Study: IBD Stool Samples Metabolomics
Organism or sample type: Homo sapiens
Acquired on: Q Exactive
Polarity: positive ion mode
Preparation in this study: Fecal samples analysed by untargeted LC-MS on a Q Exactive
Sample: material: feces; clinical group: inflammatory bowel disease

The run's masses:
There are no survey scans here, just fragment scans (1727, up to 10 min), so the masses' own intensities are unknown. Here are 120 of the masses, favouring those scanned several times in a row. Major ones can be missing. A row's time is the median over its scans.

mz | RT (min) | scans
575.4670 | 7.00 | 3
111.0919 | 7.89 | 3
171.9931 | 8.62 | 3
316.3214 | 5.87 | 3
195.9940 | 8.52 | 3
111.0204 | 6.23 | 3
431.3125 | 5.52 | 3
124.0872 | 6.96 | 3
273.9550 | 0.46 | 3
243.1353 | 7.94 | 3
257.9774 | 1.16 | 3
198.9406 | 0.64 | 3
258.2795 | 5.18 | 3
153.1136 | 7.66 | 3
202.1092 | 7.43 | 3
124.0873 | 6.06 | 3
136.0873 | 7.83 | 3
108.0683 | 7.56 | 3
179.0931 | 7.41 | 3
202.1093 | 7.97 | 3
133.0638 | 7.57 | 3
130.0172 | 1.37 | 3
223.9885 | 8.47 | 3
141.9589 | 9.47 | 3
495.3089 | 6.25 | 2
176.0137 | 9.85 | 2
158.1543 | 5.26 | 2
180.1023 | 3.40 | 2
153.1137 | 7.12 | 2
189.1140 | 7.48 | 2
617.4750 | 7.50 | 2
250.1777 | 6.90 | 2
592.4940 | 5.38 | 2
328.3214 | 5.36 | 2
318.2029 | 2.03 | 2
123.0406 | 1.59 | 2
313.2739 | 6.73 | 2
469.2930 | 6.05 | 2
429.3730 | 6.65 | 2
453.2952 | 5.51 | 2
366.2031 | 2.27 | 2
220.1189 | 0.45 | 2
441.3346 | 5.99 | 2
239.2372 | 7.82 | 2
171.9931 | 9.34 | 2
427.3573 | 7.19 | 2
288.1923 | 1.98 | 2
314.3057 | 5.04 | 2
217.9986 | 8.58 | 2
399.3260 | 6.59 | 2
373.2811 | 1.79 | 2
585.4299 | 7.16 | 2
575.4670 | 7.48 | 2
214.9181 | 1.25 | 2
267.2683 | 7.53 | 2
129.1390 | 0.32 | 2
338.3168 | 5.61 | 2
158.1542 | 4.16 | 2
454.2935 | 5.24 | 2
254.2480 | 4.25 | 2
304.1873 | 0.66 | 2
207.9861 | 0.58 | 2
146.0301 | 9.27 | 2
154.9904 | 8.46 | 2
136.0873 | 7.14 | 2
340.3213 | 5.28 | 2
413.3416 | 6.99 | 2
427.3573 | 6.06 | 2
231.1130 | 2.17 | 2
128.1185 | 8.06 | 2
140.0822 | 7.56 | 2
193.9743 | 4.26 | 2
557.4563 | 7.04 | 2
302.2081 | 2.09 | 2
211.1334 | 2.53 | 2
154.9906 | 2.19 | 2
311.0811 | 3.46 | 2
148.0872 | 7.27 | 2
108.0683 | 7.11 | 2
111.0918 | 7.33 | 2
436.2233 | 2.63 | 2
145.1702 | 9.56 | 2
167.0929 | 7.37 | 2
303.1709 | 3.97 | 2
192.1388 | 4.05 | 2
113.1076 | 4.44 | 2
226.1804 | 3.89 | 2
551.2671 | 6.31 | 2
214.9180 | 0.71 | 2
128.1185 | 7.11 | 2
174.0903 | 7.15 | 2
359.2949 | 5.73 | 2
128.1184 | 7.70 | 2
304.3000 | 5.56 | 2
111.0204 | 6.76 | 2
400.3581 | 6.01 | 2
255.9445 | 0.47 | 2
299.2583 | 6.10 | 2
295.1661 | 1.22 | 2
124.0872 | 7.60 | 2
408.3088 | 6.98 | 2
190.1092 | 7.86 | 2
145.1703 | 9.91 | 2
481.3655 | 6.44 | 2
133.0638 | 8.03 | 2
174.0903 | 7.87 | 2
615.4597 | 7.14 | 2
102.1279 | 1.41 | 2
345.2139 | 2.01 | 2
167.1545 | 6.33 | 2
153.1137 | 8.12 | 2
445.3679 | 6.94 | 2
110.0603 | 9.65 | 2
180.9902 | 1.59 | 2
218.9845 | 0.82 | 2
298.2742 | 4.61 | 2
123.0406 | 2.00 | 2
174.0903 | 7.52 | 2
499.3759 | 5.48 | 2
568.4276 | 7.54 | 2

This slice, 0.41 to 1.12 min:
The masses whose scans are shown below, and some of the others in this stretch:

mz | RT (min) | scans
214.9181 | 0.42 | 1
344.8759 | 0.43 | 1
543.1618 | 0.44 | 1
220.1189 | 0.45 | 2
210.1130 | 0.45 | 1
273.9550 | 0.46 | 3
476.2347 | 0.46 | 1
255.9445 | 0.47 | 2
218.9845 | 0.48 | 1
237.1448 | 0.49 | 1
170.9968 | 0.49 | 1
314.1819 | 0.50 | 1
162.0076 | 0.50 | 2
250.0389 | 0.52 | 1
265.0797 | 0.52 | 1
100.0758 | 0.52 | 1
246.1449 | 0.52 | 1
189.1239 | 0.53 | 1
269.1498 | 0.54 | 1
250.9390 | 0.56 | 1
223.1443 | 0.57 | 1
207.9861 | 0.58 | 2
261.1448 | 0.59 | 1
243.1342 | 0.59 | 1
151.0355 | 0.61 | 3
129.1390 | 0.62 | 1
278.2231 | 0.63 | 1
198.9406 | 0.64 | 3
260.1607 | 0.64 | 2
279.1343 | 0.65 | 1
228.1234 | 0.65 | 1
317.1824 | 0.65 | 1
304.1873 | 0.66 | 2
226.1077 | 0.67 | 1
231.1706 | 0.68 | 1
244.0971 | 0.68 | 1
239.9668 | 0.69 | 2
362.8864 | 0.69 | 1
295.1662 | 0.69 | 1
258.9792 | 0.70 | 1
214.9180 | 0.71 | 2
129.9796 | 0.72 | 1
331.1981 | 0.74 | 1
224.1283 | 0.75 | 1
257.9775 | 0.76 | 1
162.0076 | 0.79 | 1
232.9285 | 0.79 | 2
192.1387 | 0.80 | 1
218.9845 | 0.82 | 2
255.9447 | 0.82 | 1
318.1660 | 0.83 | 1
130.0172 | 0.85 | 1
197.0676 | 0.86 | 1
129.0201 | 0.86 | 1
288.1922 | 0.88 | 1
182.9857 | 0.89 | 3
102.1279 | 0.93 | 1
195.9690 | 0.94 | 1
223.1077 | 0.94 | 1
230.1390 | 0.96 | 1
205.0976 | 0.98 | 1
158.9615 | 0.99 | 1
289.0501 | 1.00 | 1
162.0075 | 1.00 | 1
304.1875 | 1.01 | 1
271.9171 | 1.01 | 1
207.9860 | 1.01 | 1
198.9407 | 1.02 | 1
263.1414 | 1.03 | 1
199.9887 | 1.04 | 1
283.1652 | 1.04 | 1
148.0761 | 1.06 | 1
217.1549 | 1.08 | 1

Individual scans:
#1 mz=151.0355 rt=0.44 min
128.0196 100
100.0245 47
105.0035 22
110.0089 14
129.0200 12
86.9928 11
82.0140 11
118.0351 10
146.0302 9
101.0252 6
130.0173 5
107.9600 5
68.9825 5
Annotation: Probably not a sample metabolite as such: magnesium adduct ion, MgC5H7N2O2+. (p = 0.79)

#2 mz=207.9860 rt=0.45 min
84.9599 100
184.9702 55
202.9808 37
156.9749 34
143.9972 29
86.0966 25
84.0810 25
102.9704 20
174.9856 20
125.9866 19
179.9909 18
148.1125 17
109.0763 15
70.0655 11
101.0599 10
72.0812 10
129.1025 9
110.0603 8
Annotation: Probably not a sample metabolite as such: calcium adduct ion, CaC6H6N3OS+. (p = 0.62)

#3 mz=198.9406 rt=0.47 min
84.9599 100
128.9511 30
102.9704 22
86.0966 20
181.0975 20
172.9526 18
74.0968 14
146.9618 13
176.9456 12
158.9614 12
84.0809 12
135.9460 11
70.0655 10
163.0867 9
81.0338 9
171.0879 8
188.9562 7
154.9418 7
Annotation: Reads as inorganic or metal-containing ion. This scan alone may not settle the call. (p = 0.78)

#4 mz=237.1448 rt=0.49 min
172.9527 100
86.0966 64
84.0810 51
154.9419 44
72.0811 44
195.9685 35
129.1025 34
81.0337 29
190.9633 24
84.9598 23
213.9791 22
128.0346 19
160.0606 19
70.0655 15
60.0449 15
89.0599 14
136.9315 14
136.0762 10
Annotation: Ion formula probably C9H21N2O5+. Another ion of the same compound would help confirm this. (p = 0.86)

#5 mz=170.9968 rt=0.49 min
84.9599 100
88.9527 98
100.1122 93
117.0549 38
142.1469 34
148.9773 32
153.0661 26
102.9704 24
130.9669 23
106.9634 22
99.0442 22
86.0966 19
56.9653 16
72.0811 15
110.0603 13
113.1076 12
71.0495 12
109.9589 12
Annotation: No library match. Formula: undetermined.

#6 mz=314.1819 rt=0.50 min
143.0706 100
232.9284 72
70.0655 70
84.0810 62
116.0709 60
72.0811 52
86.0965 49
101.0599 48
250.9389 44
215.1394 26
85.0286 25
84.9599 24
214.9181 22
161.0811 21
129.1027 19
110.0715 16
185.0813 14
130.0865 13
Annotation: Ion formula probably C12H28NO8+. This scan alone may not settle the call. (p = 0.76)

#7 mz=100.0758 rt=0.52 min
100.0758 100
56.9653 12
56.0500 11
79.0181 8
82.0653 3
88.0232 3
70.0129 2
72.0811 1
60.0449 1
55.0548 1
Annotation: Composition C5H10NO+; not identified further. This scan alone may not settle the call.

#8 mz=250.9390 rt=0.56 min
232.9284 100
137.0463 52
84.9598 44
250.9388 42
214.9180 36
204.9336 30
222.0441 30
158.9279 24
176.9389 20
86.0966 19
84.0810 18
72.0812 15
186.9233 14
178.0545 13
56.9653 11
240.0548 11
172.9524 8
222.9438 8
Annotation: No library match. Formula: undetermined. Precursor loses H2O to 232.9284, 2 H2O to 214.9180, CH2O2 to 204.9336, C2H2O3 to 176.9389.

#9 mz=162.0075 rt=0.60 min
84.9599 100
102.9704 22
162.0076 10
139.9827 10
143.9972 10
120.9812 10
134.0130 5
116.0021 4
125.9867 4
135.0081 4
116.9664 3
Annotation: Reads as metal adduct ion. (p = 0.64)

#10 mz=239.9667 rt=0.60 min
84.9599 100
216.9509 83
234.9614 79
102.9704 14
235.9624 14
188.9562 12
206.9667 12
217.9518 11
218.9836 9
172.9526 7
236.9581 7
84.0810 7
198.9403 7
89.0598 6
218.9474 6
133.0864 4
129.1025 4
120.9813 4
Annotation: Reads as inorganic or metal-containing ion. (p = 0.80)

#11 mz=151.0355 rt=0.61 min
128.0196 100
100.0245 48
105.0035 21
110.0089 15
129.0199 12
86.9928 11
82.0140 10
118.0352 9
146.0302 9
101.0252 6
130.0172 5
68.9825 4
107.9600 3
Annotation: Probably not a sample metabolite as such: magnesium adduct ion, MgC5H7N2O2+. (p = 0.79)

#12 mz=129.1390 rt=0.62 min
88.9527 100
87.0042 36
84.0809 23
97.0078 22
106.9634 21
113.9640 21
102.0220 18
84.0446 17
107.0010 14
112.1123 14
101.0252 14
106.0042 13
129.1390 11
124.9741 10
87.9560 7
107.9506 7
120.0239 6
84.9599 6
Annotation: Ion formula probably C7H17N2+. Another ion of the same compound would help confirm this. Some main peaks are unassigned, so the spectrum may be mixed.

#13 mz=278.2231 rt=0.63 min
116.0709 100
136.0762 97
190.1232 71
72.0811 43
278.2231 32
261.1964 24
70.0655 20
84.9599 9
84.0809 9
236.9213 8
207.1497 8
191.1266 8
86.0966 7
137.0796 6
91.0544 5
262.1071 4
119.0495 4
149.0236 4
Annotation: Ion C16H28N3O+, likely [M+H]+ of C16H27N3O; structure open. (p = 0.90).
Ranked candidates for C16H27N3O [M+H]+:
NCCCCNCCCNC(=O)CCc1ccccc1 (in silico), p=14%
CCc1ccc(C(=O)NCCCNCCCCN)cc1 (in silico), p=5%
NCCCNCCCCNC(=O)CCc1ccccc1 (in silico), p=3%
not listed, p=78%

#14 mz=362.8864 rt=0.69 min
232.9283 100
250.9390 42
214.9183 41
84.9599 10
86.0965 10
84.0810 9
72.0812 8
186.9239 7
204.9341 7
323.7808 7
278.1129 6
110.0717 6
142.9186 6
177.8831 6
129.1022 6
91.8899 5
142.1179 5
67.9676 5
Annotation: Reads as inorganic or metal-containing ion. (p = 0.80)

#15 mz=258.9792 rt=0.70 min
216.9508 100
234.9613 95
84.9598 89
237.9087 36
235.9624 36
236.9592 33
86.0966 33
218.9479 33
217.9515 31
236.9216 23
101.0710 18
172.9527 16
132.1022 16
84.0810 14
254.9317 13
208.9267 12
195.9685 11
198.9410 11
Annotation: Reads as inorganic or metal-containing ion. (p = 0.80)

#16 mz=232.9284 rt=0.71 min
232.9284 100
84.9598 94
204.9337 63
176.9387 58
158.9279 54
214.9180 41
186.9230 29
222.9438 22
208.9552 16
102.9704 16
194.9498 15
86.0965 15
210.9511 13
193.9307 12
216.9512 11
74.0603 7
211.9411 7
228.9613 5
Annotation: Reads as inorganic or metal-containing ion. (p = 0.80)

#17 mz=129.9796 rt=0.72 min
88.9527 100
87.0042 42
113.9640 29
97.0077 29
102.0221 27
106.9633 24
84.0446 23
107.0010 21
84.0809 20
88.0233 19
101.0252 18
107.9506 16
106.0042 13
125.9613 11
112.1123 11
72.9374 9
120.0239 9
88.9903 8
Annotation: Probably not a sample metabolite as such: nickel adduct ion, NiC3H6NO+. (p = 0.91)

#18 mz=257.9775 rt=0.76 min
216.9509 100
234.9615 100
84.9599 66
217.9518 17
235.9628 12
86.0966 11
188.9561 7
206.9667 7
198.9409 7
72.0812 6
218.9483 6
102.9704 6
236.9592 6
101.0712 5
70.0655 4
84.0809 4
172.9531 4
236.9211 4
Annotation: Reads as inorganic or metal-containing ion. (p = 0.80)

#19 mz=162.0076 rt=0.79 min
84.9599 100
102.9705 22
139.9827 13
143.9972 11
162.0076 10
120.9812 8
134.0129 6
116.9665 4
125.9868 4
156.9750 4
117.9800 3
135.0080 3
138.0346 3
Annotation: Reads as inorganic or metal-containing ion. (p = 0.80)

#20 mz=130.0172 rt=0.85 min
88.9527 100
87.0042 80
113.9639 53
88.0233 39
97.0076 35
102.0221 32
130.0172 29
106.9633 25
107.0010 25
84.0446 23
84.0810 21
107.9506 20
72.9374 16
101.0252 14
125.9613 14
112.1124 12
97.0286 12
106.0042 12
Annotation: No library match. Formula: undetermined. Precursor loses CO to 102.0221.

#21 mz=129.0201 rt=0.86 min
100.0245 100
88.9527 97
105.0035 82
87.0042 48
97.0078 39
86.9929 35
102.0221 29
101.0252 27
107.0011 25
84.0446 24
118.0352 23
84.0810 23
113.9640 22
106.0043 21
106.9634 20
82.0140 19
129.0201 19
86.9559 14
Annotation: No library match. Formula: undetermined.

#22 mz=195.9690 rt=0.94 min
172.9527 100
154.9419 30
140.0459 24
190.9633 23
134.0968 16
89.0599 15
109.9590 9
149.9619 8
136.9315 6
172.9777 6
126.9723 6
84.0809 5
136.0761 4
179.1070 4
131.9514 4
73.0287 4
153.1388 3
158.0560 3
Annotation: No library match. Formula: undetermined.

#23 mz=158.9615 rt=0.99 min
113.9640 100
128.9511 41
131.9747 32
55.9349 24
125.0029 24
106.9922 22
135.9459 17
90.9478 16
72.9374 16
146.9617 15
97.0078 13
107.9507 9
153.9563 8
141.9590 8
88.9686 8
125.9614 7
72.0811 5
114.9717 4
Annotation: Reads as salt cluster ion. (p = 0.80)

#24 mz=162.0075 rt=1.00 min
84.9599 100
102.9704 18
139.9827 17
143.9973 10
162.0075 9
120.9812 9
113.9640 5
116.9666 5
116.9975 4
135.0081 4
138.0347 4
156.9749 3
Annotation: Reads as inorganic or metal-containing ion. (p = 0.80)

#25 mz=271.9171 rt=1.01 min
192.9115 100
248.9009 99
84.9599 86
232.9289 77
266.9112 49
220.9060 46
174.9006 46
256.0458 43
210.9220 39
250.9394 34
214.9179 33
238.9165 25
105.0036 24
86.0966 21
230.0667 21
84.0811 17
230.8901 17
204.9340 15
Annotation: Reads as inorganic or metal-containing ion. (p = 0.80)

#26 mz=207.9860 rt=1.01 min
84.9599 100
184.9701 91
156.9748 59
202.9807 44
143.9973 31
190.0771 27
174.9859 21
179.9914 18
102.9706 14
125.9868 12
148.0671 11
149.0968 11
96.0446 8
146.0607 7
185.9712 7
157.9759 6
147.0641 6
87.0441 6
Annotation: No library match. Formula: undetermined. Precursor loses CO to 179.9914.

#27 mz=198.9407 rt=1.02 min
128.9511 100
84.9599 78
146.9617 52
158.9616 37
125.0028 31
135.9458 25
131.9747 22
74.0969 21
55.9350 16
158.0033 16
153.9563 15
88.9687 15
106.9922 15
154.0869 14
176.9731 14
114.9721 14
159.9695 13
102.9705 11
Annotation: Reads as inorganic or metal-containing ion. (p = 0.80)

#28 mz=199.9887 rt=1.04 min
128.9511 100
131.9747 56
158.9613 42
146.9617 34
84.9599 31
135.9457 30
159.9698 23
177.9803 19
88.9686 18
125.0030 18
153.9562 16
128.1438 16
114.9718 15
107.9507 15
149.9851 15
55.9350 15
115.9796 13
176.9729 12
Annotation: Reads as inorganic or metal-containing ion. (p = 0.80)

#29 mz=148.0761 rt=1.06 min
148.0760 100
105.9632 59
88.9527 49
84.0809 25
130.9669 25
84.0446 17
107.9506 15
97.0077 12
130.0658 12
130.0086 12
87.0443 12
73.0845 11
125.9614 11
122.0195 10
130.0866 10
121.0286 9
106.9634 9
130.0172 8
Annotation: Ion C9H10NO+, likely [M+H]+ of C9H9NO; structure open. Some main peaks are unassigned, so the spectrum may be mixed.

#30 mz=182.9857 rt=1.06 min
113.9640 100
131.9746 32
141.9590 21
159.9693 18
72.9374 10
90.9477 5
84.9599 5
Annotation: Reads as inorganic or metal-containing ion. (p = 0.80)

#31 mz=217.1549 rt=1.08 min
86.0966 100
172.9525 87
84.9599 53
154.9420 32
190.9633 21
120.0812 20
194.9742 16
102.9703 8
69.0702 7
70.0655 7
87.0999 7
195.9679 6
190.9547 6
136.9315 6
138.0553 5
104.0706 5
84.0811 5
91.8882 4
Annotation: Composition C10H21N2O3+; not identified further. This scan alone may not settle the call. Some main peaks are unassigned, so the spectrum may be mixed.

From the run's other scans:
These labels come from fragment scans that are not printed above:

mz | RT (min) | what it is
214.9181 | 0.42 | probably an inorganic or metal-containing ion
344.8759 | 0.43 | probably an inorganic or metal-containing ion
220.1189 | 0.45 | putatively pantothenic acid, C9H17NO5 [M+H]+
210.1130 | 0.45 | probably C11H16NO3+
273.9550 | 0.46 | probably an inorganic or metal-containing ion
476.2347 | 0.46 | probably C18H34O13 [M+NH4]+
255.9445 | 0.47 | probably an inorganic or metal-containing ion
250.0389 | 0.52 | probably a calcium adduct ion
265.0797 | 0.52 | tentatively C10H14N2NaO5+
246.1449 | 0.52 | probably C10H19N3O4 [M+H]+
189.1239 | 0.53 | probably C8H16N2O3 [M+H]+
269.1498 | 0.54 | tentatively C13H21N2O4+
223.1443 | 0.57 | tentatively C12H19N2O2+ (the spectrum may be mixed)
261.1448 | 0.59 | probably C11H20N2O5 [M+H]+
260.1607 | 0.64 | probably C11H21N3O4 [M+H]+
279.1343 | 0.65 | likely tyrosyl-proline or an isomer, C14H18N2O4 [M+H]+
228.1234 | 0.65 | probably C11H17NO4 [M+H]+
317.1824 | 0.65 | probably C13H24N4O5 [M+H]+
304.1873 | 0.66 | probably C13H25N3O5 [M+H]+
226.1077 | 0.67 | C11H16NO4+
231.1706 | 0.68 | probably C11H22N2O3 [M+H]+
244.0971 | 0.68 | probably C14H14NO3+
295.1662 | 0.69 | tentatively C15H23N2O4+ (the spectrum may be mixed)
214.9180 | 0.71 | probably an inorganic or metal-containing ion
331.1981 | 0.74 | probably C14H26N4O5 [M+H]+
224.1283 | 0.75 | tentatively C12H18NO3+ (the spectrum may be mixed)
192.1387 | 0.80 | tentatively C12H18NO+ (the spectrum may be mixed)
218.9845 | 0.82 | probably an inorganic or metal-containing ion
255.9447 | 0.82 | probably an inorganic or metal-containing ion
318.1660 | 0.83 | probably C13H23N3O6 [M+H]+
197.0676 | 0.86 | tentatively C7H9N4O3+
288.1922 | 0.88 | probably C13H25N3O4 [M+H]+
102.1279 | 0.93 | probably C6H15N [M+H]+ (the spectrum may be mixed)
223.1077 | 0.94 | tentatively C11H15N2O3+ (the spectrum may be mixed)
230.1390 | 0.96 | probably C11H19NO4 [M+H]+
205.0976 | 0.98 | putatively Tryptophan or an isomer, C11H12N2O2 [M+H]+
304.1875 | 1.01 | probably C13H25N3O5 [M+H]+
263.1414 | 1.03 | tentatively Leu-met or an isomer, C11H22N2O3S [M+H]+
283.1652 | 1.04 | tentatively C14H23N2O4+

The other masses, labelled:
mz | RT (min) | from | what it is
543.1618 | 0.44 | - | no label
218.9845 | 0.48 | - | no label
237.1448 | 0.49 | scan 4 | tentatively C9H21N2O5+
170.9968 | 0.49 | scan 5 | no label
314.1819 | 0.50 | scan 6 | tentatively C12H28NO8+
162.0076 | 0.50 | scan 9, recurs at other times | probably a metal adduct ion (perhaps background, or a peak's tail)
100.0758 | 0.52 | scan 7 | probably C5H10NO+
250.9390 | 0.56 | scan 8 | no label
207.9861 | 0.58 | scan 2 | probably a calcium adduct ion
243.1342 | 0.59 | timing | probably [M+H-NH3]+ of the molecule that gives 260.1607 (C11H21N3O4)
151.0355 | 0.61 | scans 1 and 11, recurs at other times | probably a magnesium adduct ion (perhaps background, or a peak's tail)
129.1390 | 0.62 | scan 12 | tentatively C7H17N2+ (the spectrum may be mixed)
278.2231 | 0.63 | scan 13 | probably C16H27N3O [M+H]+
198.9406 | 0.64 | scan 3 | probably an inorganic or metal-containing ion
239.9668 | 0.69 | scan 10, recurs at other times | probably an inorganic or metal-containing ion (perhaps background, or a peak's tail)
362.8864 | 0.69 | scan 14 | probably an inorganic or metal-containing ion
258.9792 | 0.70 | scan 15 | probably an inorganic or metal-containing ion
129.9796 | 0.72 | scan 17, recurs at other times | probably a nickel adduct ion (perhaps background, or a peak's tail)
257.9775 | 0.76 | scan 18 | probably an inorganic or metal-containing ion
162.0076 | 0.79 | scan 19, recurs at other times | probably an inorganic or metal-containing ion (perhaps background, or a peak's tail)
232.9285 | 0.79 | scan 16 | probably an inorganic or metal-containing ion
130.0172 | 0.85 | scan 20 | no label
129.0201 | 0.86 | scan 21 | no label
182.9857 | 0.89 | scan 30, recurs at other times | probably an inorganic or metal-containing ion (perhaps background, or a peak's tail)
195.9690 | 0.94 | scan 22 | no label
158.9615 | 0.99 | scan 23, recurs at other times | probably a salt cluster ion (perhaps background, or a peak's tail)
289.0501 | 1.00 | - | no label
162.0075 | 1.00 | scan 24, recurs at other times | probably an inorganic or metal-containing ion (perhaps background, or a peak's tail)
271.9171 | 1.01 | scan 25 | probably an inorganic or metal-containing ion
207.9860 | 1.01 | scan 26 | no label
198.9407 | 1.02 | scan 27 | probably an inorganic or metal-containing ion
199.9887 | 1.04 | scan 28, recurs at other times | probably an inorganic or metal-containing ion (perhaps background, or a peak's tail)
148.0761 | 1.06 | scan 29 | probably C9H9NO [M+H]+ (the spectrum may be mixed)
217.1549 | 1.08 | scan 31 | probably C10H21N2O3+ (the spectrum may be mixed)

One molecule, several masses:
- At 0.64 min, 2 masses probably come from one molecule, C11H21N3O4: 260.1607 [M+H]+ and 243.1342 [M+H-NH3]+.